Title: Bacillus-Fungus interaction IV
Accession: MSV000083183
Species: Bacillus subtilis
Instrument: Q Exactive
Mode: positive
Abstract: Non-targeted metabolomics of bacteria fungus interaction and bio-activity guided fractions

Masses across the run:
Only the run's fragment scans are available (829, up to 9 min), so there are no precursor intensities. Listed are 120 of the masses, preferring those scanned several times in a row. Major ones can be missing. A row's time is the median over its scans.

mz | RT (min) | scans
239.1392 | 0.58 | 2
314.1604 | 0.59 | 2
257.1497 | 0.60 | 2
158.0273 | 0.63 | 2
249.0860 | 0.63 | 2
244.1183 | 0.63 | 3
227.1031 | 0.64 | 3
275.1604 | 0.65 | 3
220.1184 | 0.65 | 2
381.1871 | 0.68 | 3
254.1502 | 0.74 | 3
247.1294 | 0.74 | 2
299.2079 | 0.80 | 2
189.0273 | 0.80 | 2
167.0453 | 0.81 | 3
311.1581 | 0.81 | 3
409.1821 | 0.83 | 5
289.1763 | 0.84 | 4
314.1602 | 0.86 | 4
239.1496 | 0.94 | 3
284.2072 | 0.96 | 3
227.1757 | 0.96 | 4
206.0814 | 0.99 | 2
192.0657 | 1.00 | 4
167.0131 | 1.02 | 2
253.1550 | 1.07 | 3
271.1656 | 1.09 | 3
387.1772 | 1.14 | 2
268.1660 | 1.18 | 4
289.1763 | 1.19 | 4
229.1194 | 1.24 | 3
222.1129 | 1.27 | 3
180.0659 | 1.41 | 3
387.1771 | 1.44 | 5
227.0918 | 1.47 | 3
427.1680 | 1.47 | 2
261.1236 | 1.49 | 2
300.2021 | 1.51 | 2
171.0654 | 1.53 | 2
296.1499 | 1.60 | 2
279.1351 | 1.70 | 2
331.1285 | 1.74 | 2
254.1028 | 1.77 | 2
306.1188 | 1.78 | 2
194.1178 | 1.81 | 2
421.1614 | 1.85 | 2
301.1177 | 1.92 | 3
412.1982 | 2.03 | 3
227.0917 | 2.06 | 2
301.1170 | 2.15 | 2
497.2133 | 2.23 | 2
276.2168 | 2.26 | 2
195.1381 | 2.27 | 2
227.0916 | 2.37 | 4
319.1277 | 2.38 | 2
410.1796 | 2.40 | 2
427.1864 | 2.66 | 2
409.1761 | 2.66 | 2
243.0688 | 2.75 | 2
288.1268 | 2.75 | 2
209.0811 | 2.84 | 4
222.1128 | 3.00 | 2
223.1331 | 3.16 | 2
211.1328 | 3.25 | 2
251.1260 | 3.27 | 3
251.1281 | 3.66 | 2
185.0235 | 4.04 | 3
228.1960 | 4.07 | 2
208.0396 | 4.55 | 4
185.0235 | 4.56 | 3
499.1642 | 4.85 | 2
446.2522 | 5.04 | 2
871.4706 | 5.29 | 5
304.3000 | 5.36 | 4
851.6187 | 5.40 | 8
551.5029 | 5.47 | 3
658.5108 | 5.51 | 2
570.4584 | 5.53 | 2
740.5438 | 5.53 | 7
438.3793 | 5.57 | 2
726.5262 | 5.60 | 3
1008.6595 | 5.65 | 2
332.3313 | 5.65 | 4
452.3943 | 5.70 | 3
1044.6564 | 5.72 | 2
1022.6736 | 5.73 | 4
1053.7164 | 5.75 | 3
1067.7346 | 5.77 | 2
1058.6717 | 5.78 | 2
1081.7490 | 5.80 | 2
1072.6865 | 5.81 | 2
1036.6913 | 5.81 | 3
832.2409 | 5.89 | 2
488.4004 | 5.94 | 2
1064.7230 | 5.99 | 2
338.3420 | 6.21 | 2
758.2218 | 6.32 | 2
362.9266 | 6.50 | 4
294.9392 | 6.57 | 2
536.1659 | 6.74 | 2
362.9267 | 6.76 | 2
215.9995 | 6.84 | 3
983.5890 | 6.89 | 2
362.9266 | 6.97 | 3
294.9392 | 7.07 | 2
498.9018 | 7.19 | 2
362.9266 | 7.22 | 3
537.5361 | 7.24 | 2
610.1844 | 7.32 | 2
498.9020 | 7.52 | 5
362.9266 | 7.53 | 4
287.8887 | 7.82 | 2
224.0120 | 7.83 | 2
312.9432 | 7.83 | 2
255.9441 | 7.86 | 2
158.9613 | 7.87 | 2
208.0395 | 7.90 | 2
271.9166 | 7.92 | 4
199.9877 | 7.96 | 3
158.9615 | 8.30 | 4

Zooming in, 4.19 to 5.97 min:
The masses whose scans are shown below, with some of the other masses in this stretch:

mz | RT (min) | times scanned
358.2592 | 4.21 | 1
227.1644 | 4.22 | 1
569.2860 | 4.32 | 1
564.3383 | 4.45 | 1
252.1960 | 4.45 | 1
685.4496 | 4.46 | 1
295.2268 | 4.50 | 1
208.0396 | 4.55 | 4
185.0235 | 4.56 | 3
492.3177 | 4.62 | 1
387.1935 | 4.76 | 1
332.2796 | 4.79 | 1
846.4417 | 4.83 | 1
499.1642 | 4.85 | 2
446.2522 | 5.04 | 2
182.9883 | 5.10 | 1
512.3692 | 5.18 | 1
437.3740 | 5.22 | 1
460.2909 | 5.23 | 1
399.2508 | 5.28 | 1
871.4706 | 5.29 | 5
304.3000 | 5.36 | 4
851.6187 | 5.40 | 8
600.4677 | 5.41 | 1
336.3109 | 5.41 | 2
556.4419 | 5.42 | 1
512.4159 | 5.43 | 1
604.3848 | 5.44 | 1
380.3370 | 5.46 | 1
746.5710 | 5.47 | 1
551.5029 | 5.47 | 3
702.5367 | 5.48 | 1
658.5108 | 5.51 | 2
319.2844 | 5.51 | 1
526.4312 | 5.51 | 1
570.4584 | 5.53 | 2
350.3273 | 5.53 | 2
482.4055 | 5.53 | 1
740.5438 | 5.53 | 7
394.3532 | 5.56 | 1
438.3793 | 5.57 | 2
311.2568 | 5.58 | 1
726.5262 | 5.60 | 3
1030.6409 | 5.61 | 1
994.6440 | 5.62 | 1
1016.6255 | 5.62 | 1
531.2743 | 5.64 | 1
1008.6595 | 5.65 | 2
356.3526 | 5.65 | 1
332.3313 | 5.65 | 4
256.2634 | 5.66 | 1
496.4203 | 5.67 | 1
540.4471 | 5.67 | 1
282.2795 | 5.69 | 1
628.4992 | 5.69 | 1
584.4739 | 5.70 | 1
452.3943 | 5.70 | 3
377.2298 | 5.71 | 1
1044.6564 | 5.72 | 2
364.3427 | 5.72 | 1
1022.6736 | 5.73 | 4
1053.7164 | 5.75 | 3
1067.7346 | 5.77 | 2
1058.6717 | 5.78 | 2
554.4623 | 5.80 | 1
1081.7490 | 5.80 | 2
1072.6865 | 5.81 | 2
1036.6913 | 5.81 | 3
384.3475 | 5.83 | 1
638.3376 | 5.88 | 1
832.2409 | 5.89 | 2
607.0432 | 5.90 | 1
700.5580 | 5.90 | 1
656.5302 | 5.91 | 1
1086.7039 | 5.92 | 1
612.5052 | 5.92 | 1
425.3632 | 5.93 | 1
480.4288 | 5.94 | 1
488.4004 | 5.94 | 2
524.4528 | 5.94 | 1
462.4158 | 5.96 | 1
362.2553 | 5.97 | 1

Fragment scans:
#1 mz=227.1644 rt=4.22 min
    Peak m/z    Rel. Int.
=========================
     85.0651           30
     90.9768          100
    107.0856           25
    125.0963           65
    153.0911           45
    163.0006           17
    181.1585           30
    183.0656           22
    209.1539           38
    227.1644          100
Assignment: Fragments: 209.1539 C13H21O2+, 181.1585 C12H21O+, 153.0911 C9H13O2+, 125.0963 C8H13O+, 107.0856 C8H11+, 85.0651 C5H9O+. Likely formula C13H22O3 ([M+H]+, ion C13H23O3+). Estimated probability 0.93.

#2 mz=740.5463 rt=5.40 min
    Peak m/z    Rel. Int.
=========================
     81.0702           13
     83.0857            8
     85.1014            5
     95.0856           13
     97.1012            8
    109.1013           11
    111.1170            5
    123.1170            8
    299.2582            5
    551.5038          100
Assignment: Assigned ions: 551.5038 C35H67O4+, 109.1013 C8H13+, 95.0856 C7H11+, 81.0702 C6H9+. Lipid: PG 32:0 (C38H75O10P, [M+NH4]+). Sum composition; the individual chains are not resolved.

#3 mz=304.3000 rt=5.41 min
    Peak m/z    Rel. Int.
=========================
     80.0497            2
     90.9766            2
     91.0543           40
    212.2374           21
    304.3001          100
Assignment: Assigned product ions: 212.2374 C14H30N+, 91.0543 C7H7+, 80.0497 C5H6N+. Benzododecinium, CCCCCCCCCCCC[N+](C)(C)Cc1ccccc1 or a close isomer (C21H38N, [M]+). Estimated probability 0.97. Class: Benzene and substituted derivatives.

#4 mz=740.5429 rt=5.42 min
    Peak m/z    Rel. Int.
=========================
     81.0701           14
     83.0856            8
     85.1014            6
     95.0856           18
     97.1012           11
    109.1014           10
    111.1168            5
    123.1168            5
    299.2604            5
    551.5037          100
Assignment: Fragment formulas: 551.5037 C35H67O4+, 97.1012 C7H13+, 95.0856 C7H11+, 81.0701 C6H9+. PG 32:0, C38H75O10P, [M+NH4]+; phosphatidylglycerol (or its isomer BMP) by its class-specific fragments. Only the total of carbons and double bonds is known.

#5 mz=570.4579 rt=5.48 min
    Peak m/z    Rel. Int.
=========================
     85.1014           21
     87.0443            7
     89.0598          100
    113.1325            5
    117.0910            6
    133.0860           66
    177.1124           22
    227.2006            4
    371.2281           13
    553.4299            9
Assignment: Fragment formulas: 553.4299 C29H61O9+, 371.2281 C16H35O9+, 177.1124 C8H17O4+, 133.0860 C6H13O3+, 89.0598 C4H9O2+, 85.1014 C6H13+. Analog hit: Polidocanol | CCCCCCCCCCCCOCCOCCOCCOCCOCCOCCOCCOCCOCCO | [M+NH4]+ | delta -30.0106 | -CH2O. (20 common, 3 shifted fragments) Likely C29H60O9, observed as [M+NH4]+. Treat the relationship as a lead only.

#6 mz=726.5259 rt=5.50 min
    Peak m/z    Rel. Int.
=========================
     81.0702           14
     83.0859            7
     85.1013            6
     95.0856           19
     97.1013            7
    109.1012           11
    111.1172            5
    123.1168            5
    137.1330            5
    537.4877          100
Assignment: Assigned ions: 537.4877 C34H65O4+, 95.0856 C7H11+, 81.0702 C6H9+. phosphatidylglycerol (or its isomer BMP); PG 31:0; C37H73O10P; [M+NH4]+.

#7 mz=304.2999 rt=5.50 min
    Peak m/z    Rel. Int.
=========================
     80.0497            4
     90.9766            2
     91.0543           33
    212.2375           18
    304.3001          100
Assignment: Fragments: 212.2375 C14H30N+, 91.0543 C7H7+, 80.0497 C5H6N+. Benzododecinium, CCCCCCCCCCCC[N+](C)(C)Cc1ccccc1 or a close isomer (C21H38N, [M]+). Estimated probability 0.97. Class: Benzene and substituted derivatives.

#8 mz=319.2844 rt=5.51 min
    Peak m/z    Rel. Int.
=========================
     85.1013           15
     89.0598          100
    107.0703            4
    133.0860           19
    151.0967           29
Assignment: Formula C18H38O4, ion [M+H]+. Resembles Triethylene Glycol Monododecyl Ether (CCCCCCCCCCCCOCCOCCOCCO) but not peak for peak; possibly an isomer. The spectrum does not place double bonds or branches.

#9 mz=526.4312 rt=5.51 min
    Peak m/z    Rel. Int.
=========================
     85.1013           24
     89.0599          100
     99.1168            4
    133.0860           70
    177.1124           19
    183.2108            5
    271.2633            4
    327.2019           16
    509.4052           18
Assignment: Assigned ions: 509.4052 C27H57O8+, 85.1013 C6H13+. Likely formula C27H56O8 ([M+NH4]+, ion C27H60NO8+). Estimated probability 0.96. Class: Organooxygen compounds.
Candidates for C27H56O8 [M+NH4]+, with the chance of each:
- CCCCCCCCCCCCCOCCOCCOCCOCCOCCOCCOCCO 19%
- CCCCCCCCCCCC(C)OCCOCCOCCOCCOCCOCCOCCO (in silico) 10%
- something else 71%

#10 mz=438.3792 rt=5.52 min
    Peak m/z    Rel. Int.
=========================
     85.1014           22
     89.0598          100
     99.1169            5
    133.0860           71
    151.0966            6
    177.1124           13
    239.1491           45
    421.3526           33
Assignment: Fragment formulas: 421.3526 C23H49O6+, 239.1491 C10H23O6+, 151.0966 C6H15O4+, 85.1014 C6H13+. Likely formula C23H48O6 ([M+NH4]+, ion C23H52NO6+). Estimated probability 0.99. Class: Organooxygen compounds.

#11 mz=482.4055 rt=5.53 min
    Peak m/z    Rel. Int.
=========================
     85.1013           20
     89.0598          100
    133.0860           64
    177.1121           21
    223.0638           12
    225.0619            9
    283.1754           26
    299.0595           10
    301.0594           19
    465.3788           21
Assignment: Fragment formulas: 465.3788 C25H53O7+, 283.1754 C12H27O7+, 85.1013 C6H13+. Likely formula C25H52O7 ([M+NH4]+, ion C25H56NO7+). Estimated probability 0.96. Class: Organooxygen compounds.

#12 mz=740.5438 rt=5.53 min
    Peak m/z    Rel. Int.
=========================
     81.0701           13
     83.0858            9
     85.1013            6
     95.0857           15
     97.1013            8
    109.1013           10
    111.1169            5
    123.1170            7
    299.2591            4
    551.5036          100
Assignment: Fragments: 551.5036 C35H67O4+, 109.1013 C8H13+, 97.1013 C7H13+, 95.0857 C7H11+, 83.0858 C6H11+, 81.0701 C6H9+. Level 3: PG 32:0 | C38H75O10P | [M+NH4]+.

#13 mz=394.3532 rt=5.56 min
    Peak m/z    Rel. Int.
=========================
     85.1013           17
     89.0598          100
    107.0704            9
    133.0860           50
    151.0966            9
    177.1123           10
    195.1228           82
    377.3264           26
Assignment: Peaks explained: 377.3264 C21H45O5+, 195.1228 C8H19O5+, 151.0966 C6H15O4+, 107.0704 C4H11O3+, 85.1013 C6H13+. Likely formula C21H44O5 ([M+NH4]+, ion C21H48NO5+). Estimated probability 0.96.
Candidates for C21H44O5 [M+NH4]+, with the chance of each:
- 2-[2-[2-(2-tridecoxyethoxy)ethoxy]ethoxy]ethanol, CCCCCCCCCCCCCOCCOCCOCCOCCO 13%
- 2-[2-[2-(2-tridecan-7-yloxyethoxy)ethoxy]ethoxy]ethanol, CCCCCCC(CCCCCC)OCCOCCOCCOCCO 6%
- CCCCCCCCCCCC(C)OCCOCCOCCOCCO (in silico) 4%
- something else 77%

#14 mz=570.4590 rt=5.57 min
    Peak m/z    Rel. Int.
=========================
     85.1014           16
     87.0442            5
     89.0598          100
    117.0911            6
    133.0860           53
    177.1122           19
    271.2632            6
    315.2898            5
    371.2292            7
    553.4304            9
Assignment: Assigned product ions: 177.1122 C8H17O4+, 133.0860 C6H13O3+, 89.0598 C4H9O2+. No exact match. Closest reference: Polidocanol, CCCCCCCCCCCCOCCOCCOCCOCCOCCOCCOCCOCCOCCO ([M+NH4]+ 600.4681), shifted by -30.0106 (-CH2O). (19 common, 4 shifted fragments) So [M+NH4]+ of C29H60O9. The scaffold is a hypothesis.

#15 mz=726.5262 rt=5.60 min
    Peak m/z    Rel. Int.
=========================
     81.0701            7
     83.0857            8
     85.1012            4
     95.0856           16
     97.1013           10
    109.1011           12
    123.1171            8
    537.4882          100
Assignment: Assigned ions: 537.4882 C34H65O4+, 109.1011 C8H13+, 95.0856 C7H11+. Lipid: PG 31:0 (C37H73O10P, [M+NH4]+).

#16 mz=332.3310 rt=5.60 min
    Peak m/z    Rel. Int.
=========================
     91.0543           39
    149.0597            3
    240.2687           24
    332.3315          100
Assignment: Assigned ions: 240.2687 C16H34N+, 91.0543 C7H7+. Composition C23H42N+; not identified further. Estimated probability 1.00. Class: Benzene and substituted derivatives.

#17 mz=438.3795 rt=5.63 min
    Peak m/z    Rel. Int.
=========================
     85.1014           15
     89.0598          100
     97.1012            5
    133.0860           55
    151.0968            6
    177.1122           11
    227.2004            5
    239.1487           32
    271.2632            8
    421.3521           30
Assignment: Assigned product ions: 421.3521 C23H49O6+, 239.1487 C10H23O6+, 85.1014 C6H13+. Likely formula C23H48O6 ([M+NH4]+, ion C23H52NO6+). Estimated probability 0.97.

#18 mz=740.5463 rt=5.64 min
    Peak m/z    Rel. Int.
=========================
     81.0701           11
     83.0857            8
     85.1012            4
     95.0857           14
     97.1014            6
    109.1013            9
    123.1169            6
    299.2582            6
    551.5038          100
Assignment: Fragments: 551.5038 C35H67O4+, 95.0857 C7H11+. [M+NH4]+ of PG 32:0, C38H75O10P (rule-based lipid annotation).

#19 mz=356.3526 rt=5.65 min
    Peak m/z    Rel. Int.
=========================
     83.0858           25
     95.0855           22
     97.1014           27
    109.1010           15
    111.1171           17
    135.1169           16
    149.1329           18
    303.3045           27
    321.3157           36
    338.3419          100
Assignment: Composition C22H46NO2+; not identified further. Estimated probability 1.00. Class: Fatty Acyls.

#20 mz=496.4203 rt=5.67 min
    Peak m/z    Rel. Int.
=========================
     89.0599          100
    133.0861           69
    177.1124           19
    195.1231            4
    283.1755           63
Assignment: Peaks explained: 283.1755 C12H27O7+, 195.1231 C8H19O5+. Likely formula C26H54O7 ([M+NH4]+, ion C26H58NO7+). Estimated probability 0.92. Class: Organooxygen compounds.

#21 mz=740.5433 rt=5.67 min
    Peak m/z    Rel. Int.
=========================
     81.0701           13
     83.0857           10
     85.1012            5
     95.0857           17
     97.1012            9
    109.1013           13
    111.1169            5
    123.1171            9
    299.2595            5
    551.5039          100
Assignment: Fragments: 551.5039 C35H67O4+, 109.1013 C8H13+, 97.1012 C7H13+, 95.0857 C7H11+, 83.0857 C6H11+, 81.0701 C6H9+. Fragments are those of a phosphatidylglycerol (or its isomer BMP). Mass fits PG 32:0, C38H75O10P, as [M+NH4]+. Only the total of carbons and double bonds is known.

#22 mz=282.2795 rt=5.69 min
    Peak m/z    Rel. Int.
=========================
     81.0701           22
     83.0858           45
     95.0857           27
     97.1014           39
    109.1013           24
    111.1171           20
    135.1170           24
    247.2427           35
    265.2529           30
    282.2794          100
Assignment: Losses: H3N (ammonia) to 265.2529. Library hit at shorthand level: FA 18:1 amide | C18H35NO | [M+H]+. Compound class: fatty acid amide.

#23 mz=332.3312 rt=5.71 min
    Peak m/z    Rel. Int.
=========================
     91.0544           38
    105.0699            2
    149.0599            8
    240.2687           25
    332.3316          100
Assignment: Peaks explained: 240.2687 C16H34N+, 91.0544 C7H7+. Composition C23H42N+; not identified further. Estimated probability 1.00. Class: Benzene and substituted derivatives.

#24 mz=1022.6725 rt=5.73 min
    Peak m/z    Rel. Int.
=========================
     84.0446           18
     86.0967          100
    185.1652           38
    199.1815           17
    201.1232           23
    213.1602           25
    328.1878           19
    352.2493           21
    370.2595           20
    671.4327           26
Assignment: Assigned product ions: 213.1602 C11H21N2O2+, 201.1232 C9H17N2O3+, 199.1815 C11H23N2O+, 185.1652 C10H21N2O+, 86.0967 C5H12N+, 84.0446 C4H6NO+. Likely formula C52H91N7O13 ([M+H]+, ion C52H92N7O13+). Estimated probability 0.96. Class: Peptidomimetics.

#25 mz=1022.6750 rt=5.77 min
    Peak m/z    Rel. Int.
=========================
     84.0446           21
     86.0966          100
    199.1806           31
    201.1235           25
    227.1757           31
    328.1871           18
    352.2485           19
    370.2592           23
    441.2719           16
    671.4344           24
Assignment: Fragments: 199.1806 C11H23N2O+, 86.0966 C5H12N+. Likely formula C52H91N7O13 ([M+H]+, ion C52H92N7O13+). Estimated probability 0.99. Class: Peptidomimetics.
Candidates for C52H91N7O13 [M+H]+, with the chance of each:
- CC(C)CCCCCCCCCC1CC(=O)NC(CCC(=O)O)C(=O)NC(CC(C)C)C(=O)NC(CC(C)C)C(=O)NC(C(C)C)C(=O)NC(CC(=O)O)C(=O)NC(CC(C)C)C(=O)NC(C(C)C)C(=O)O1 44%
- CCC(C)CCCCCCCCC1CC(=O)NC(CCC(=O)O)C(=O)NC(CC(C)C)C(=O)NC(CC(C)C)C(=O)NC(C(C)C)C(=O)NC(CC(=O)O)C(=O)NC(CC(C)C)C(=O)NC(C(C)C)C(=O)O1 12%
- CCCCCCCCCCCCCC1OC(=O)C(CC(C)C)NC(=O)C(CC(C)C)NC(=O)C(CC(=O)O)NC(=O)C(C(C)C)NC(=O)C(CC(C)C)NC(=O)C(C(C)C)NC(=O)C(CCC(=O)O)NC1=O 4%
- something else 40%

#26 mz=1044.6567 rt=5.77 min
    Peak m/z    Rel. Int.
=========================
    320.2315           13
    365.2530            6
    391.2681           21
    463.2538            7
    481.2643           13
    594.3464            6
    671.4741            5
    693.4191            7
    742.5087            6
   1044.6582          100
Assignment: Appears at about the same time as scan 24, and the two masses fit one molecule, C52H91N7O13, as [M+H]+ there and [M+Na]+ here. Surfactin B, CC(C)CCCCCCCCC1CC(=O)NC(CCC(=O)O)C(=O)NC(CC(C)C)C(=O)NC(CC(C)C)C(=O)NC(C(C)C)C(=O)NC(CC(=O)O)C(=O)NC(CC(C)C)C(=O)NC(CC(C)C)C(=O)O1 or a close isomer (C52H91N7O13, [M+Na]+). Estimated probability 0.91. Class: Peptidomimetics.

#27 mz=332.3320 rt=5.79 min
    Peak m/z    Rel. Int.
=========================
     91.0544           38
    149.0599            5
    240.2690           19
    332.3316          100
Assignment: Fragment formulas: 240.2690 C16H34N+, 91.0544 C7H7+. Composition C23H42N+; not identified further. Estimated probability 1.00. Class: Benzene and substituted derivatives.

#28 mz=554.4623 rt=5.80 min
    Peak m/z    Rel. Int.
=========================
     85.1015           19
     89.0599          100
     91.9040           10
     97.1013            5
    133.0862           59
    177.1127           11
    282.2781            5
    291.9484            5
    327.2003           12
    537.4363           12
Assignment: Assigned ions: 537.4363 C29H61O8+, 97.1013 C7H13+, 85.1015 C6H13+. Likely formula C29H60O8 ([M+NH4]+, ion C29H64NO8+). Estimated probability 0.96. Class: Organooxygen compounds.
Candidates for C29H60O8 [M+NH4]+, with the chance of each:
- CCCCCCCCCCCCCCCOCCOCCOCCOCCOCCOCCOCCO 48%
- something else 52%

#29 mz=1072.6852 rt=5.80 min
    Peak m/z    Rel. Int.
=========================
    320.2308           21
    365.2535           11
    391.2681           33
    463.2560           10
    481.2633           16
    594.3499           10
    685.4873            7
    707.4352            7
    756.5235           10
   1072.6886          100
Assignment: Surfactin D, CC(C)CCCCCCCCCCC1CC(=O)NC(CCC(=O)O)C(=O)NC(CC(C)C)C(=O)NC(CC(C)C)C(=O)NC(C(C)C)C(=O)NC(CC(=O)O)C(=O)NC(CC(C)C)C(=O)NC(CC(C)C)C(=O)O1 or a close isomer (C54H95N7O13, [M+Na]+). Estimated probability 0.93. Class: Peptidomimetics.
Candidates for C54H95N7O13 [M+Na]+, with the chance of each:
- Surfactin D, CC(C)CCCCCCCCCCC1CC(=O)NC(CCC(=O)O)C(=O)NC(CC(C)C)C(=O)NC(CC(C)C)C(=O)NC(C(C)C)C(=O)NC(CC(=O)O)C(=O)NC(CC(C)C)C(=O)NC(CC(C)C)C(=O)O1 35%
- CCC(C)CCCCCCCCC1CC(=O)NC(CCC(=O)OC)C(=O)NC(CC(C)C)C(=O)NC(CC(C)C)C(=O)NC(C(C)C)C(=O)NC(CC(=O)O)C(=O)NC(CC(C)C)C(=O)NC(CC(C)C)C(=O)O1 9%
- CCCC1NC(=O)C(CCC(=O)O)NC(=O)CC(CCCCCCCCCCCC(C)C)OC(=O)C(C(C)C)NC(=O)C(CC(C)C)NC(=O)C(CC(=O)O)NC(=O)C(CC(C)C)NC(=O)C(CC(C)C)NC1=O 7%
- CCC(C)C1NC(=O)C(CC(C)C)NC(=O)C(CC(=O)O)NC(=O)C(C(C)C)NC(=O)C(CC(C)C)NC(=O)C(CC(C)C)NC(=O)C(CCC(=O)O)NC(=O)CC(CCCCCCCCCCC(C)C)OC1=O (in silico) 4%
- CCC(C)CCCCCCCCC1CC(=O)NC(CCC(=O)OC)C(=O)NC(CC(C)C)C(=O)NC(CC(C)C)C(=O)NC(C(C)C)C(=O)NC(CC(=O)O)C(=O)NC(CC(C)C)C(=O)NC(C(C)CC)C(=O)O1 4%
- something else 41%

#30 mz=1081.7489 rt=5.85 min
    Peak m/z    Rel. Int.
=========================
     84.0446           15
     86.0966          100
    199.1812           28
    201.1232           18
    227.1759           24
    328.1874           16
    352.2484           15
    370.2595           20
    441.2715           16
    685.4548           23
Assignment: Peaks explained: 199.1812 C11H23N2O+, 86.0966 C5H12N+. Likely formula C55H97N7O13 ([M+NH4]+, ion C55H101N8O13+). Estimated probability 0.94.

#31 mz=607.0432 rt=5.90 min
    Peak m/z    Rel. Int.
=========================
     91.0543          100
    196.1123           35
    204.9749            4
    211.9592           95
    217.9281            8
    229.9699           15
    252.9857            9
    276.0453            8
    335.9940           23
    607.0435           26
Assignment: By mass alone: 91.0543 C7H7+.

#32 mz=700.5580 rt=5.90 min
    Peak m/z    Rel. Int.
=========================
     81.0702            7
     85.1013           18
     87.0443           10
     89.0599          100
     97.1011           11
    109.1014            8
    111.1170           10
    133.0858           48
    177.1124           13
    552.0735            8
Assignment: Assigned ions: 133.0858 C6H13O3+, 89.0599 C4H9O2+. Likely formula C36H74O11 ([M+NH4]+, ion C36H78NO11+). Estimated probability 0.92. Class: Organooxygen compounds.
Candidates for C36H74O11 [M+NH4]+, with the chance of each:
- CCCCCCCCCCCCCCCCOCCOCCOCCOCCOCCOCCOCCOCCOCCOCCO 50%
- something else 50%

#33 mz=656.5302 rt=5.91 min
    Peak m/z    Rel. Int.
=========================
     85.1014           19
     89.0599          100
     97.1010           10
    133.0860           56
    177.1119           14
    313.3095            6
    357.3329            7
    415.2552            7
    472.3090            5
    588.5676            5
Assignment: Fragments: 415.2552 C18H39O10+, 97.1010 C7H13+, 85.1014 C6H13+. [M+NH4]+ of C34H70O10; a weak lead is CCCCCCCCCCCCCCCCOCCOCCOCCOCCOCCOCCOCCOCCOCCO or something close to it. Estimated probability 0.65. Class: Organooxygen compounds.

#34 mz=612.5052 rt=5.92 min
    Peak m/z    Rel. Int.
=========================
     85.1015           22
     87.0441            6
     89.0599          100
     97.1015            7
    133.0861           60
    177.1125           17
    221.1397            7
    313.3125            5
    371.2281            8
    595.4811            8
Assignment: Assigned product ions: 371.2281 C16H35O9+, 85.1015 C6H13+. [M+NH4]+ of C32H66O9; a weak lead is CCCCCCCCCCCCCCCCOCCOCCOCCOCCOCCOCCOCCOCCO or something close to it. Estimated probability 0.53. Class: Organooxygen compounds.

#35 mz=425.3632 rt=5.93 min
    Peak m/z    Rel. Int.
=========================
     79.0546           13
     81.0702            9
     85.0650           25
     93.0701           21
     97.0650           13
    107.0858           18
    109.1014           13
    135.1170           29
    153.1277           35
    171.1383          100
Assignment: Peaks explained: 171.1383 C10H19O2+, 153.1277 C10H17O+, 135.1170 C10H15+. Tentative composition C26H49O4+. Estimated probability 0.79.
Candidates for C26H48O4 [M+H]+, with the chance of each:
- 7-[(Z)-hexadec-9-enoyl]oxydecanoic acid, CCCCCCC=CCCCCCCCC(=O)OC(CCC)CCCCCC(=O)O 5%
- CCCCCC1OC1CC1OC1CCCCCCCC(=O)OCC(CC)CCCC 4%
- CCCCCCCCC=CCCCCCCCC(=O)OCCCCCCCC(=O)O (in silico) 4%
- something else 87%

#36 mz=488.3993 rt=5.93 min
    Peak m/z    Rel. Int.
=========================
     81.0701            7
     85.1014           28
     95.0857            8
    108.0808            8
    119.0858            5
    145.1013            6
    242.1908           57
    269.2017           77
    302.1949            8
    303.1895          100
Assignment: By mass alone: 145.1013 C11H13+, 108.0808 C7H10N+, 95.0857 C7H11+, 85.1014 C6H13+, 81.0701 C6H9+.

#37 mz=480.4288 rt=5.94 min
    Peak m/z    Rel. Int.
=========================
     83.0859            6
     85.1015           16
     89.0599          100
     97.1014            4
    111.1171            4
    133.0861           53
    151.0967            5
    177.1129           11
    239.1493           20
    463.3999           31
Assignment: [M+NH4]+ of C26H54O6; a weak lead is 2-[2-[2-[2-(2-hexadecoxyethoxy)ethoxy]ethoxy]ethoxy]ethanol, CCCCCCCCCCCCCCCCOCCOCCOCCOCCOCCO or something close to it. Estimated probability 0.69. Class: Organooxygen compounds.

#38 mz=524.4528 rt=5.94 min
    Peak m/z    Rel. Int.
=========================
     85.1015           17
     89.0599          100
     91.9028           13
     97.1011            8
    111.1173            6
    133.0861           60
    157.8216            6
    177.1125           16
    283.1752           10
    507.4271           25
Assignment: [M+NH4]+ of C28H58O7; a weak lead is CCCCCCCCCCCCCCCCOCCOCCOCCOCCOCCOCCO or something close to it. Estimated probability 0.55. Class: Organooxygen compounds.

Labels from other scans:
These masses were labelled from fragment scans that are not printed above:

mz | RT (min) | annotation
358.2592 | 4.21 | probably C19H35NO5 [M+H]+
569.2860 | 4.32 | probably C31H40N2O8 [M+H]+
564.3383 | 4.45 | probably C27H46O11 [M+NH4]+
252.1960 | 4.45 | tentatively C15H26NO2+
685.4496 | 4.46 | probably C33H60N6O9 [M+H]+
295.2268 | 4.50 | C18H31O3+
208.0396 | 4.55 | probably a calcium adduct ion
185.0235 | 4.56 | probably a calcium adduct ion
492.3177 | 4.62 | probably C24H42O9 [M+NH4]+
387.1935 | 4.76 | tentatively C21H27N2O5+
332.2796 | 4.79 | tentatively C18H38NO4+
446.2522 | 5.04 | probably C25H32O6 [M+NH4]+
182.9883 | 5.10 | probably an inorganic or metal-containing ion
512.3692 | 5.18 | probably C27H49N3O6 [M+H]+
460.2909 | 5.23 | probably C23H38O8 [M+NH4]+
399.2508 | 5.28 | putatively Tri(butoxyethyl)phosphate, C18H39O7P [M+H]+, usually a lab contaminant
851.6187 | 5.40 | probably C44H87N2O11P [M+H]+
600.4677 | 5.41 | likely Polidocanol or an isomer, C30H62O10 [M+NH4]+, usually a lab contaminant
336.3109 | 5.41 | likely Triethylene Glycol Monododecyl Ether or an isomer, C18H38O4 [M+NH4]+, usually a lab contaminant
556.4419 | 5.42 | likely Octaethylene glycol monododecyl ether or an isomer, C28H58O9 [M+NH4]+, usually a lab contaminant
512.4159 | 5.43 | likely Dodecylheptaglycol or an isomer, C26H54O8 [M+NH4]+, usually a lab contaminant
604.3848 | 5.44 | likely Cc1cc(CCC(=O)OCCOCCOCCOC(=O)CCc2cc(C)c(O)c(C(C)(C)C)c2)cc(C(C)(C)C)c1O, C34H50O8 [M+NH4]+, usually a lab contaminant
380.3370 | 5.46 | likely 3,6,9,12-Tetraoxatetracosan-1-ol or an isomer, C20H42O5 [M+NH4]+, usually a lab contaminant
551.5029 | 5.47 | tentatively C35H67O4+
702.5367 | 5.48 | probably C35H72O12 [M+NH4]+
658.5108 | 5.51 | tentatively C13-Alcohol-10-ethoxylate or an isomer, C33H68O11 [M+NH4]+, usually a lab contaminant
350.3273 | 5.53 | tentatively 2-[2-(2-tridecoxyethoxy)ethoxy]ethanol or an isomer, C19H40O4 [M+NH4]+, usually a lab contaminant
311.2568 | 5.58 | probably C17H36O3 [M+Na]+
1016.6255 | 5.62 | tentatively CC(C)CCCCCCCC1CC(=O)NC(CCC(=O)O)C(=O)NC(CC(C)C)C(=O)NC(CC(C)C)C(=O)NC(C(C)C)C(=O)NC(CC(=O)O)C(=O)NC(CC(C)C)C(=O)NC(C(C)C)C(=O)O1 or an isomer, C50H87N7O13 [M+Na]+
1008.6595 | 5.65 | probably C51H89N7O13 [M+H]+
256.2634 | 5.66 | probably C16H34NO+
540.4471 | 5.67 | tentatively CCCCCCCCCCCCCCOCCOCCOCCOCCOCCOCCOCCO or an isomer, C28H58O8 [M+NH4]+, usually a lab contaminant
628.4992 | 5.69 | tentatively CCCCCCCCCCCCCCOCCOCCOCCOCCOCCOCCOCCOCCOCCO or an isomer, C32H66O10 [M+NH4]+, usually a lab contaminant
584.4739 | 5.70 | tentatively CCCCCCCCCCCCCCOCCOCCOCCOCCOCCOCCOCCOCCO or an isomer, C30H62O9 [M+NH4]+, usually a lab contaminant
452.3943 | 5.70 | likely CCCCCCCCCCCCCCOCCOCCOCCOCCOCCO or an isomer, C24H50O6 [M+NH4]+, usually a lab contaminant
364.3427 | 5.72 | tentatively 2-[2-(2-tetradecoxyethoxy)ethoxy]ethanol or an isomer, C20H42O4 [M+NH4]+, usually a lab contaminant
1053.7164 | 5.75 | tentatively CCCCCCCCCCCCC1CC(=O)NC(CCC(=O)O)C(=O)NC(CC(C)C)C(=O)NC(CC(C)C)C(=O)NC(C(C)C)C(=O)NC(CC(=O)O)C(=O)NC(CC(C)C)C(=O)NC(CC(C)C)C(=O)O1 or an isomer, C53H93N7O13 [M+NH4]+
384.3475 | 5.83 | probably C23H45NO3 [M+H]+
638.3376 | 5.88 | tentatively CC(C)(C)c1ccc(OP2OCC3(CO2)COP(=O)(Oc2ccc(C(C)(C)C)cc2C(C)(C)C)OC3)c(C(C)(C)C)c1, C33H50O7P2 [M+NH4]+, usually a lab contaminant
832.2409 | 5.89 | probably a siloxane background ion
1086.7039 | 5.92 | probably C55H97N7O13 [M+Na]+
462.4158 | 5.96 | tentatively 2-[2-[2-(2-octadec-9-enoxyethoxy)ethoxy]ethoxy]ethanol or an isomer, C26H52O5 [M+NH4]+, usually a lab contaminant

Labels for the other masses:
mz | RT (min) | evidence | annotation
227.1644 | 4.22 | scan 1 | probably C13H22O3 [M+H]+
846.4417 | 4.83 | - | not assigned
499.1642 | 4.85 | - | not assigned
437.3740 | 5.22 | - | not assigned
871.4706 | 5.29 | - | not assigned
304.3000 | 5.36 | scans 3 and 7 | Benzododecinium or an isomer, C21H38N [M]+, usually a lab contaminant
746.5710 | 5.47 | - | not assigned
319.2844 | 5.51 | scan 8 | tentatively Triethylene Glycol Monododecyl Ether or an isomer, C18H38O4 [M+H]+, usually a lab contaminant
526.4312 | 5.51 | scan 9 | probably C27H56O8 [M+NH4]+, in a PEG-type series, so probably a contaminant
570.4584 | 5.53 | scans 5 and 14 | probably C29H60O9 [M+NH4]+, in a PEG-type series, so probably a contaminant
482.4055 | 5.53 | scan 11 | probably C25H52O7 [M+NH4]+, in a PEG-type series, so probably a contaminant
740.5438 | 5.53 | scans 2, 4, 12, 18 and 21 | PG 32:0 or its isomer BMP, C38H75O10P [M+NH4]+
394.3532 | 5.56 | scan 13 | probably C21H44O5 [M+NH4]+, in a PEG-type series, so probably a contaminant
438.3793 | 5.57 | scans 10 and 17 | probably C23H48O6 [M+NH4]+, in a PEG-type series, so probably a contaminant
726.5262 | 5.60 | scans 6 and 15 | PG 31:0 or its isomer BMP, C37H73O10P [M+NH4]+
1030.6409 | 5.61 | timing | probably [M+Na]+ of the molecule that gives 1008.6595 (C51H89N7O13)
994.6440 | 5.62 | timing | probably [M+H]+ of the molecule that gives 1016.6255 (C50H87N7O13)
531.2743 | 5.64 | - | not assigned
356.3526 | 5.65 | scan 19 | C22H46NO2+
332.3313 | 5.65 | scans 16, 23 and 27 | C23H42N+
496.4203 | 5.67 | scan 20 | probably C26H54O7 [M+NH4]+, in a PEG-type series, so probably a contaminant
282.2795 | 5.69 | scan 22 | putatively FA 18:1 amide, C18H35NO [M+H]+, usually a lab contaminant
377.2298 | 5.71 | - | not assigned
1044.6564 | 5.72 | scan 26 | Surfactin B or an isomer, C52H91N7O13 [M+Na]+
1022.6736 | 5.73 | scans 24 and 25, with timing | probably [M+H]+ of the molecule that gives 1044.6564 (Surfactin B or an isomer)
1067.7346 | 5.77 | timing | probably [M+NH4]+ of the molecule that gives 1072.6865 (Surfactin D or an isomer)
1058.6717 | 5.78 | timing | probably [M+Na]+ of the molecule that gives 1053.7164 (C53H93N7O13)
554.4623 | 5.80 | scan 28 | probably C29H60O8 [M+NH4]+
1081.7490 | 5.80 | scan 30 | probably C55H97N7O13 [M+NH4]+
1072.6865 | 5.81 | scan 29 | Surfactin D or an isomer, C54H95N7O13 [M+Na]+
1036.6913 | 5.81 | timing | probably [M+H]+ of the molecule that gives 1053.7164 (C53H93N7O13)
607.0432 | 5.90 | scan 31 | not assigned
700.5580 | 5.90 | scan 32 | probably C36H74O11 [M+NH4]+
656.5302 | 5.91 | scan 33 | tentatively CCCCCCCCCCCCCCCCOCCOCCOCCOCCOCCOCCOCCOCCOCCO or an isomer, C34H70O10 [M+NH4]+, usually a lab contaminant
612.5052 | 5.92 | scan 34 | tentatively CCCCCCCCCCCCCCCCOCCOCCOCCOCCOCCOCCOCCOCCO or an isomer, C32H66O9 [M+NH4]+, usually a lab contaminant
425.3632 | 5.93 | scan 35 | tentatively C26H49O4+
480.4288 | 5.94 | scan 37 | tentatively 2-[2-[2-[2-(2-hexadecoxyethoxy)ethoxy]ethoxy]ethoxy]ethanol or an isomer, C26H54O6 [M+NH4]+, usually a lab contaminant
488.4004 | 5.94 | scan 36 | not assigned
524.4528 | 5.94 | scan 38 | tentatively CCCCCCCCCCCCCCCCOCCOCCOCCOCCOCCOCCO or an isomer, C28H58O7 [M+NH4]+, usually a lab contaminant
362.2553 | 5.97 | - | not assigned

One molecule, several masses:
- At 5.62 min, 2 masses probably come from one molecule, tentatively CC(C)CCCCCCCC1CC(=O)NC(CCC(=O)O)C(=O)NC(CC(C)C)C(=O)NC(CC(C)C)C(=O)NC(C(C)C)C(=O)NC(CC(=O)O)C(=O)NC(CC(C)C)C(=O)NC(C(C)C)C(=O)O1 or an isomer (C50H87N7O13): 1016.6255 [M+Na]+ and 994.6440 [M+H]+.
- At 5.65 min, 2 masses probably come from one molecule, C51H89N7O13: 1008.6595 [M+H]+ and 1030.6409 [M+Na]+.
- At 5.72 min, 2 masses probably come from one molecule, Surfactin B or an isomer (C52H91N7O13): 1044.6564 [M+Na]+ and 1022.6736 [M+H]+.
- At 5.75 min, 3 masses probably come from one molecule, tentatively CCCCCCCCCCCCC1CC(=O)NC(CCC(=O)O)C(=O)NC(CC(C)C)C(=O)NC(CC(C)C)C(=O)NC(C(C)C)C(=O)NC(CC(=O)O)C(=O)NC(CC(C)C)C(=O)NC(CC(C)C)C(=O)O1 or an isomer (C53H93N7O13): 1053.7164 [M+NH4]+, 1036.6913 [M+H]+ and 1058.6717 [M+Na]+.
- At 5.81 min, 2 masses probably come from one molecule, Surfactin D or an isomer (C54H95N7O13): 1072.6865 [M+Na]+ and 1067.7346 [M+NH4]+.